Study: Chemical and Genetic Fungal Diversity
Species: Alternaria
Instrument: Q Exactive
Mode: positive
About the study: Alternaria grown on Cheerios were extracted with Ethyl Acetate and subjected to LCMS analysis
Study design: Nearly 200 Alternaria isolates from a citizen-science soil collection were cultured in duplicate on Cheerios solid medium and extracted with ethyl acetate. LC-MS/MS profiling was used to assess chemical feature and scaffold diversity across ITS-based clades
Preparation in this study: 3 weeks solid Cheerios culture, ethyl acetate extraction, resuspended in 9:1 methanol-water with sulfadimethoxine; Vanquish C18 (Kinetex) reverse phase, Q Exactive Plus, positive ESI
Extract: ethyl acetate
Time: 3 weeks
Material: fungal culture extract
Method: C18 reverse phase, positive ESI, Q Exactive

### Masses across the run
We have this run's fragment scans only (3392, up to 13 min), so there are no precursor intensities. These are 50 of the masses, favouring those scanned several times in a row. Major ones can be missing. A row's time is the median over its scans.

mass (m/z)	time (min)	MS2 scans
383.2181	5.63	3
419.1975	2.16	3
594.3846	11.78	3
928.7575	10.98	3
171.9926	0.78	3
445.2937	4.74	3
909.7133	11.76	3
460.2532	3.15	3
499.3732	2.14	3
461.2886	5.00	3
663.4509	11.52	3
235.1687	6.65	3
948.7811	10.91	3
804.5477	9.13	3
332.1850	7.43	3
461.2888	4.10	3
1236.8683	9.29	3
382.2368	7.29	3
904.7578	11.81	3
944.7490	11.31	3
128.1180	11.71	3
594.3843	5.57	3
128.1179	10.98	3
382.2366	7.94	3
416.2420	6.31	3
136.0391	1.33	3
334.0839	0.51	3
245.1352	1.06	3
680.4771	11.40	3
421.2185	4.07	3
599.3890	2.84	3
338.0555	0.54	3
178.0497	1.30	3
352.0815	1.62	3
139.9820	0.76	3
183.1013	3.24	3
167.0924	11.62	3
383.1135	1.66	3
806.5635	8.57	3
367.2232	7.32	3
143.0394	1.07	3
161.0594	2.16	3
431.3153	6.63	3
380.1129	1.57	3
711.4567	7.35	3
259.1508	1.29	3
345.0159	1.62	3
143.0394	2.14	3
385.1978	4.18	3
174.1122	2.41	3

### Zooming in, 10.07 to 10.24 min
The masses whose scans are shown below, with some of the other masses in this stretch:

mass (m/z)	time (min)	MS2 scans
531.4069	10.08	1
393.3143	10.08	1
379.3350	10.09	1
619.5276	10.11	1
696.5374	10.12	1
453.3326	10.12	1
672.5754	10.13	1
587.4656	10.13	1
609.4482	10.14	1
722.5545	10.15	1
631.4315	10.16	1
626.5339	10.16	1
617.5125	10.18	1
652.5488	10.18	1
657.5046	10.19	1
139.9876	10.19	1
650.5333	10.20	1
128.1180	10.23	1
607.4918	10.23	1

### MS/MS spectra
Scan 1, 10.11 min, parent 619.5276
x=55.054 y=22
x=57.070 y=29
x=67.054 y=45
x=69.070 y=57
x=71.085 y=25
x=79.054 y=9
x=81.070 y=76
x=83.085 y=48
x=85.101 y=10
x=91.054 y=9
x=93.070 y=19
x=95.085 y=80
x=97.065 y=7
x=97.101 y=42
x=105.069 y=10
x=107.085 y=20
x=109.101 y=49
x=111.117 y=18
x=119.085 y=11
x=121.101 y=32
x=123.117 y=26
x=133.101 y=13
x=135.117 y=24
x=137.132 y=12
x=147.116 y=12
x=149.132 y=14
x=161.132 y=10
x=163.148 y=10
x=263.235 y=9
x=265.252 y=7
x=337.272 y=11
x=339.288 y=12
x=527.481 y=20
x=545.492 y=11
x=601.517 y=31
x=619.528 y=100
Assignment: Ion formula probably C39H71O5+.
Peaks:
- 55.054 C4H7+
- 57.070 C4H9+
- 67.054 C5H7+
- 69.070 C5H9+
- 71.085 C5H11+
- 79.054 C6H7+
- 81.070 C6H9+
- 83.085 C6H11+
- 85.101 C6H13+
- 91.054 C7H7+
- 93.070 C7H9+
- 95.085 C7H11+
- 97.065 C6H9O+
- 97.101 C7H13+
- 105.069 C8H9+
- 107.085 C8H11+
- 109.101 C8H13+
- 111.117 C8H15+
- 119.085 C9H11+
- 123.117 C9H15+
- 133.101 C10H13+
- 135.117 C10H15+
- 137.132 C10H17+
- 147.116 C11H15+
- 149.132 C11H17+
- 161.132 C12H17+
- 163.148 C12H19+
- 265.252 C18H33O+
- 337.272 C21H37O3+
- 339.288 C21H39O3+
- 527.481 C36H63O2+ (C3H8O3 lost)
- 545.492 C36H65O3+ (C3H6O2 lost)
- 601.517 C39H69O4+ (H2O lost)
- 619.528 C39H71O5+ precursor

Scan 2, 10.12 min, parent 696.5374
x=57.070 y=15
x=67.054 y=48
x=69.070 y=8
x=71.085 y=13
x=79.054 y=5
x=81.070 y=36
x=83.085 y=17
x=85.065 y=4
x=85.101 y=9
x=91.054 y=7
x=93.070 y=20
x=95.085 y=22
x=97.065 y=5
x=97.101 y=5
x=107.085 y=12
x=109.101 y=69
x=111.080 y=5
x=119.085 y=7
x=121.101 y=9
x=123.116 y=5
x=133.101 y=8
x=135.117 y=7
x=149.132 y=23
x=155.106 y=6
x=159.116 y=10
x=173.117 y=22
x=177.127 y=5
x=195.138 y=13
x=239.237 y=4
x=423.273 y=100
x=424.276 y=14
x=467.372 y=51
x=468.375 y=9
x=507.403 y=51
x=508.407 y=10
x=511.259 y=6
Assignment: Ion formula probably C40H74NO8+.
Peaks:
- 57.070 C4H9+
- 67.054 C5H7+
- 69.070 C5H9+
- 71.085 C5H11+
- 79.054 C6H7+
- 81.070 C6H9+
- 83.085 C6H11+
- 85.065 C5H9O+
- 85.101 C6H13+
- 91.054 C7H7+
- 93.070 C7H9+
- 95.085 C7H11+
- 97.065 C6H9O+
- 97.101 C7H13+
- 107.085 C8H11+
- 109.101 C8H13+
- 111.080 C7H11O+
- 119.085 C9H11+
- 123.116 C9H15+
- 133.101 C10H13+
- 135.117 C10H15+
- 149.132 C11H17+
- 155.106 C9H15O2+
- 159.116 C12H15+
- 173.117 C9H17O3+
- 177.127 C12H17O+
- 195.138 C12H19O2+
- 239.237 C16H31O+
- 423.273 C24H39O6+
- 467.372 C28H51O5+
- 507.403 C31H55O5+

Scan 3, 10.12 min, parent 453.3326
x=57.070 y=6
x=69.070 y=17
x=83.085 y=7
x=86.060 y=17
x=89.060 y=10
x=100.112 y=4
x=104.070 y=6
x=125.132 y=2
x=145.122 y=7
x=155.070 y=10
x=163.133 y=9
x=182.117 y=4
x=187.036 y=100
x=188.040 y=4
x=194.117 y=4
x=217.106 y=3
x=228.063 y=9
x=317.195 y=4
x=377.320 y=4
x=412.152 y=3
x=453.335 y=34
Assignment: Fragments with one fitting formula: 163.133 C8H19O3+, 155.070 C8H11O3+, 145.122 C8H17O2+, 104.070 C4H10NO2+, 89.060 C4H9O2+, 86.060 C4H8NO+, 83.085 C6H11+, 69.070 C5H9+, 57.070 C4H9+. Formula: undetermined. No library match.

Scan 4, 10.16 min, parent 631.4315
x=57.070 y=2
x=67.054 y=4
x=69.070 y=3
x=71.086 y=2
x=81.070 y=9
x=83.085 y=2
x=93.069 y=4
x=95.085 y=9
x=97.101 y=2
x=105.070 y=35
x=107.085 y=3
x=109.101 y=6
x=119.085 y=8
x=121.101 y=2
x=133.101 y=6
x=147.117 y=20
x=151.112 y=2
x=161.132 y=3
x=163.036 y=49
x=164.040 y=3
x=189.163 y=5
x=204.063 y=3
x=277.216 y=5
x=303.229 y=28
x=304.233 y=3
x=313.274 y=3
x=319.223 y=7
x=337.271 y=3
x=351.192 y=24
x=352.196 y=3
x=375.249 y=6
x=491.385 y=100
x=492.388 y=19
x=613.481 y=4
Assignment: Fragments with one fitting formula: 147.117 C11H15+, 133.101 C10H13+, 119.085 C9H11+, 109.101 C8H13+, 105.070 C8H9+, 95.085 C7H11+, 81.070 C6H9+. Formula: undetermined. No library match.

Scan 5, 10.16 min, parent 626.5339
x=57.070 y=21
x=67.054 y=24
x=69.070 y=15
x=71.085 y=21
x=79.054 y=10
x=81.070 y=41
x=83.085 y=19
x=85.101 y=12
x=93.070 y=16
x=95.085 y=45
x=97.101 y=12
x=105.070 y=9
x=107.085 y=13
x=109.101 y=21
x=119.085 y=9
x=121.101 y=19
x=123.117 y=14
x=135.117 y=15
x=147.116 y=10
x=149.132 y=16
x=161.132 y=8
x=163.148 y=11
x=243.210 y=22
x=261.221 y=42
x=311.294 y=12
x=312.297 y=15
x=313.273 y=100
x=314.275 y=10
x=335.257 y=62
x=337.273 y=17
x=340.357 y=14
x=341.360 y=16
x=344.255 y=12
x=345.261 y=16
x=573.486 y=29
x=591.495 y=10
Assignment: Ion formula probably C37H72NO6+.
Peaks:
- 57.070 C4H9+
- 67.054 C5H7+
- 69.070 C5H9+
- 71.085 C5H11+
- 79.054 C6H7+
- 81.070 C6H9+
- 83.085 C6H11+
- 85.101 C6H13+
- 93.070 C7H9+
- 95.085 C7H11+
- 97.101 C7H13+
- 105.070 C8H9+
- 107.085 C8H11+
- 109.101 C8H13+
- 119.085 C9H11+
- 123.117 C9H15+
- 135.117 C10H15+
- 147.116 C11H15+
- 149.132 C11H17+
- 161.132 C12H17+
- 163.148 C12H19+
- 243.210 C18H27+
- 261.221 C18H29O+
- 311.294 C20H39O2+
- 313.273 C19H37O3+
- 335.257 C21H35O3+
- 337.273 C21H37O3+
- 340.357 C22H46NO+
- 573.486 C37H65O4+ (2 H2O + NH3 lost)
- 591.495 C37H67O5+ (H2O + NH3 lost)

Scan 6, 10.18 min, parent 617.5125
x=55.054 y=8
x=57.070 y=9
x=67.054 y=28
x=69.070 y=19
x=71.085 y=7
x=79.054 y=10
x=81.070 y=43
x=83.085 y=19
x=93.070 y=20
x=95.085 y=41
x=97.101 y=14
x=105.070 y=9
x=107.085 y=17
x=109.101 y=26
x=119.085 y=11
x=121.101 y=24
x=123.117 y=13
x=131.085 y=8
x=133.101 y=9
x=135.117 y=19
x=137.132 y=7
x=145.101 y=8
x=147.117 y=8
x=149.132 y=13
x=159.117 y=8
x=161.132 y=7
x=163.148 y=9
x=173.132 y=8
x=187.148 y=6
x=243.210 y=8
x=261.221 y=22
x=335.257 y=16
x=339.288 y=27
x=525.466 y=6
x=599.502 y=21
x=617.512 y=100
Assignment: Ion formula probably C39H69O5+.
Peaks:
- 55.054 C4H7+
- 57.070 C4H9+
- 67.054 C5H7+
- 69.070 C5H9+
- 71.085 C5H11+
- 79.054 C6H7+
- 81.070 C6H9+
- 83.085 C6H11+
- 93.070 C7H9+
- 95.085 C7H11+
- 97.101 C7H13+
- 105.070 C8H9+
- 107.085 C8H11+
- 109.101 C8H13+
- 119.085 C9H11+
- 123.117 C9H15+
- 131.085 C10H11+
- 133.101 C10H13+
- 135.117 C10H15+
- 137.132 C10H17+
- 145.101 C11H13+
- 147.117 C11H15+
- 149.132 C11H17+
- 159.117 C12H15+
- 161.132 C12H17+
- 163.148 C12H19+
- 173.132 C13H17+
- 187.148 C14H19+
- 243.210 C18H27+
- 261.221 C18H29O+
- 335.257 C21H35O3+
- 339.288 C21H39O3+
- 525.466 C36H61O2+ (C3H8O3 lost)
- 599.502 C39H67O4+ (H2O lost)
- 617.512 C39H69O5+ precursor

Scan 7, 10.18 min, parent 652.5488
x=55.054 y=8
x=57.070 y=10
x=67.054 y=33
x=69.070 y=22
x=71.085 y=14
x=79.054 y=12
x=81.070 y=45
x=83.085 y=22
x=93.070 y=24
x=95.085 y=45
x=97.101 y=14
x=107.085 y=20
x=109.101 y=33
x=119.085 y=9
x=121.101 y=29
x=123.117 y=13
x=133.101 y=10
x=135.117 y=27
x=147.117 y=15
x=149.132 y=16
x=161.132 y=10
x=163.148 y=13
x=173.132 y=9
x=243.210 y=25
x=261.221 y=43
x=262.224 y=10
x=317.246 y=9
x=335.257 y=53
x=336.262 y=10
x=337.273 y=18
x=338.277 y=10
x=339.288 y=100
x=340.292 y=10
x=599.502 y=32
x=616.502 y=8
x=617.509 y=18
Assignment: Ion formula probably C39H74NO6+.
Peaks:
- 55.054 C4H7+
- 57.070 C4H9+
- 67.054 C5H7+
- 69.070 C5H9+
- 71.085 C5H11+
- 79.054 C6H7+
- 81.070 C6H9+
- 83.085 C6H11+
- 93.070 C7H9+
- 95.085 C7H11+
- 97.101 C7H13+
- 107.085 C8H11+
- 109.101 C8H13+
- 119.085 C9H11+
- 123.117 C9H15+
- 133.101 C10H13+
- 135.117 C10H15+
- 147.117 C11H15+
- 149.132 C11H17+
- 161.132 C12H17+
- 163.148 C12H19+
- 173.132 C13H17+
- 243.210 C18H27+
- 261.221 C18H29O+
- 317.246 C21H33O2+
- 335.257 C21H35O3+
- 337.273 C21H37O3+
- 339.288 C21H39O3+
- 599.502 C39H67O4+ (2 H2O + NH3 lost)

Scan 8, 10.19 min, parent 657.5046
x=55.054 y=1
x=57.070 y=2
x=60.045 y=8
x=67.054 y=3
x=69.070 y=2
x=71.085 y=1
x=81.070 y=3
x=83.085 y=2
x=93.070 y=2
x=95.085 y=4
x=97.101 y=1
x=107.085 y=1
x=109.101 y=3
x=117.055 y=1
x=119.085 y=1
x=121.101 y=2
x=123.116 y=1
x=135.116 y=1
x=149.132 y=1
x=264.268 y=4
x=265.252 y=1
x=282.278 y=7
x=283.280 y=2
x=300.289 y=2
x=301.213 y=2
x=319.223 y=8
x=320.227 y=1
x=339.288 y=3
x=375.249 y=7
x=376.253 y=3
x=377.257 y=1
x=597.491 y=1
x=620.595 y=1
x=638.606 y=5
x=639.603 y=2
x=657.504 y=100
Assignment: Ion formula probably C39H70NaO6+.
Peaks:
- 55.054 C4H7+
- 57.070 C4H9+
- 67.054 C5H7+
- 69.070 C5H9+
- 71.085 C5H11+
- 81.070 C6H9+
- 83.085 C6H11+
- 93.070 C7H9+
- 95.085 C7H11+
- 97.101 C7H13+
- 107.085 C8H11+
- 109.101 C8H13+
- 117.055 C5H9O3+
- 119.085 C9H11+
- 123.116 C9H15+
- 135.116 C10H15+
- 149.132 C11H17+
- 265.252 C18H33O+
- 301.213 C18H30NaO2+
- 319.223 C18H32NaO3+
- 339.288 C21H39O3+
- 375.249 C21H36NaO4+
- 657.504 C39H70NaO6+ precursor

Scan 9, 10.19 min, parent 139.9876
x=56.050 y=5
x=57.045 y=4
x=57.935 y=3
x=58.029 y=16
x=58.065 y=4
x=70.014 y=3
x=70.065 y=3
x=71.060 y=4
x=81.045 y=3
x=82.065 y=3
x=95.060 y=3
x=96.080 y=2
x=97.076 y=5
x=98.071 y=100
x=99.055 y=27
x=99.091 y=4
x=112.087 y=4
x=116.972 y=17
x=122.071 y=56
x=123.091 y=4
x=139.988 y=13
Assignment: Formula: undetermined. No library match.

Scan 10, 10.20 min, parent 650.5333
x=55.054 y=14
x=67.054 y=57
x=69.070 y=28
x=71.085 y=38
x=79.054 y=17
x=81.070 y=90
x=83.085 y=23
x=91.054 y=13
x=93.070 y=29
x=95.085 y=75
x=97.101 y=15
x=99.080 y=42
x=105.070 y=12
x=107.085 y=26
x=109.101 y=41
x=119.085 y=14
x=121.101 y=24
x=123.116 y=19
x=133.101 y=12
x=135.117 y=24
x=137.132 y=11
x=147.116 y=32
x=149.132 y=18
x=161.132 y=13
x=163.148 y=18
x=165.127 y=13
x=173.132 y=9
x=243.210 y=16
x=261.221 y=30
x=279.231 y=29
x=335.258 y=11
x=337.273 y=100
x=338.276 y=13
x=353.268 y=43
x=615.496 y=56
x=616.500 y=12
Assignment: Ion formula probably C39H72NO6+.
Peaks:
- 55.054 C4H7+
- 67.054 C5H7+
- 69.070 C5H9+
- 71.085 C5H11+
- 79.054 C6H7+
- 81.070 C6H9+
- 83.085 C6H11+
- 91.054 C7H7+
- 93.070 C7H9+
- 95.085 C7H11+
- 97.101 C7H13+
- 99.080 C6H11O+
- 105.070 C8H9+
- 107.085 C8H11+
- 109.101 C8H13+
- 119.085 C9H11+
- 123.116 C9H15+
- 133.101 C10H13+
- 135.117 C10H15+
- 137.132 C10H17+
- 147.116 C11H15+
- 149.132 C11H17+
- 161.132 C12H17+
- 163.148 C12H19+
- 165.127 C11H17O+
- 173.132 C13H17+
- 243.210 C18H27+
- 261.221 C18H29O+
- 279.231 C18H31O2+
- 335.258 C21H35O3+
- 337.273 C21H37O3+
- 353.268 C21H37O4+
- 615.496 C39H67O5+ (H2O + NH3 lost)

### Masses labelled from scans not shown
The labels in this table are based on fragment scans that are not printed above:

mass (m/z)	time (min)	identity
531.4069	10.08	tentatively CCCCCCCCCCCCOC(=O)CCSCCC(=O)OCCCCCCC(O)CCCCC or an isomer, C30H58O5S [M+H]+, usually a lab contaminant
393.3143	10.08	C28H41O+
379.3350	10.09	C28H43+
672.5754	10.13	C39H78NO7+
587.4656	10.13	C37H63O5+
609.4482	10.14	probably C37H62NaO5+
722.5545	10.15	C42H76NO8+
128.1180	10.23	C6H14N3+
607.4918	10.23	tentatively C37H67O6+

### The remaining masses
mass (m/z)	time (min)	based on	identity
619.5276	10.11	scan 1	tentatively C39H71O5+
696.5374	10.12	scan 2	tentatively C40H74NO8+
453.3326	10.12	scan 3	no label
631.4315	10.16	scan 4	no label
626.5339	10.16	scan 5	tentatively C37H72NO6+
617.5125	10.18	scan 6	tentatively C39H69O5+
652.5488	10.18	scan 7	tentatively C39H74NO6+
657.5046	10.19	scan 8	tentatively C39H70NaO6+
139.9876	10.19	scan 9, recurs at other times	no label (perhaps background, or a peak's tail)
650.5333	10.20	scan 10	tentatively C39H72NO6+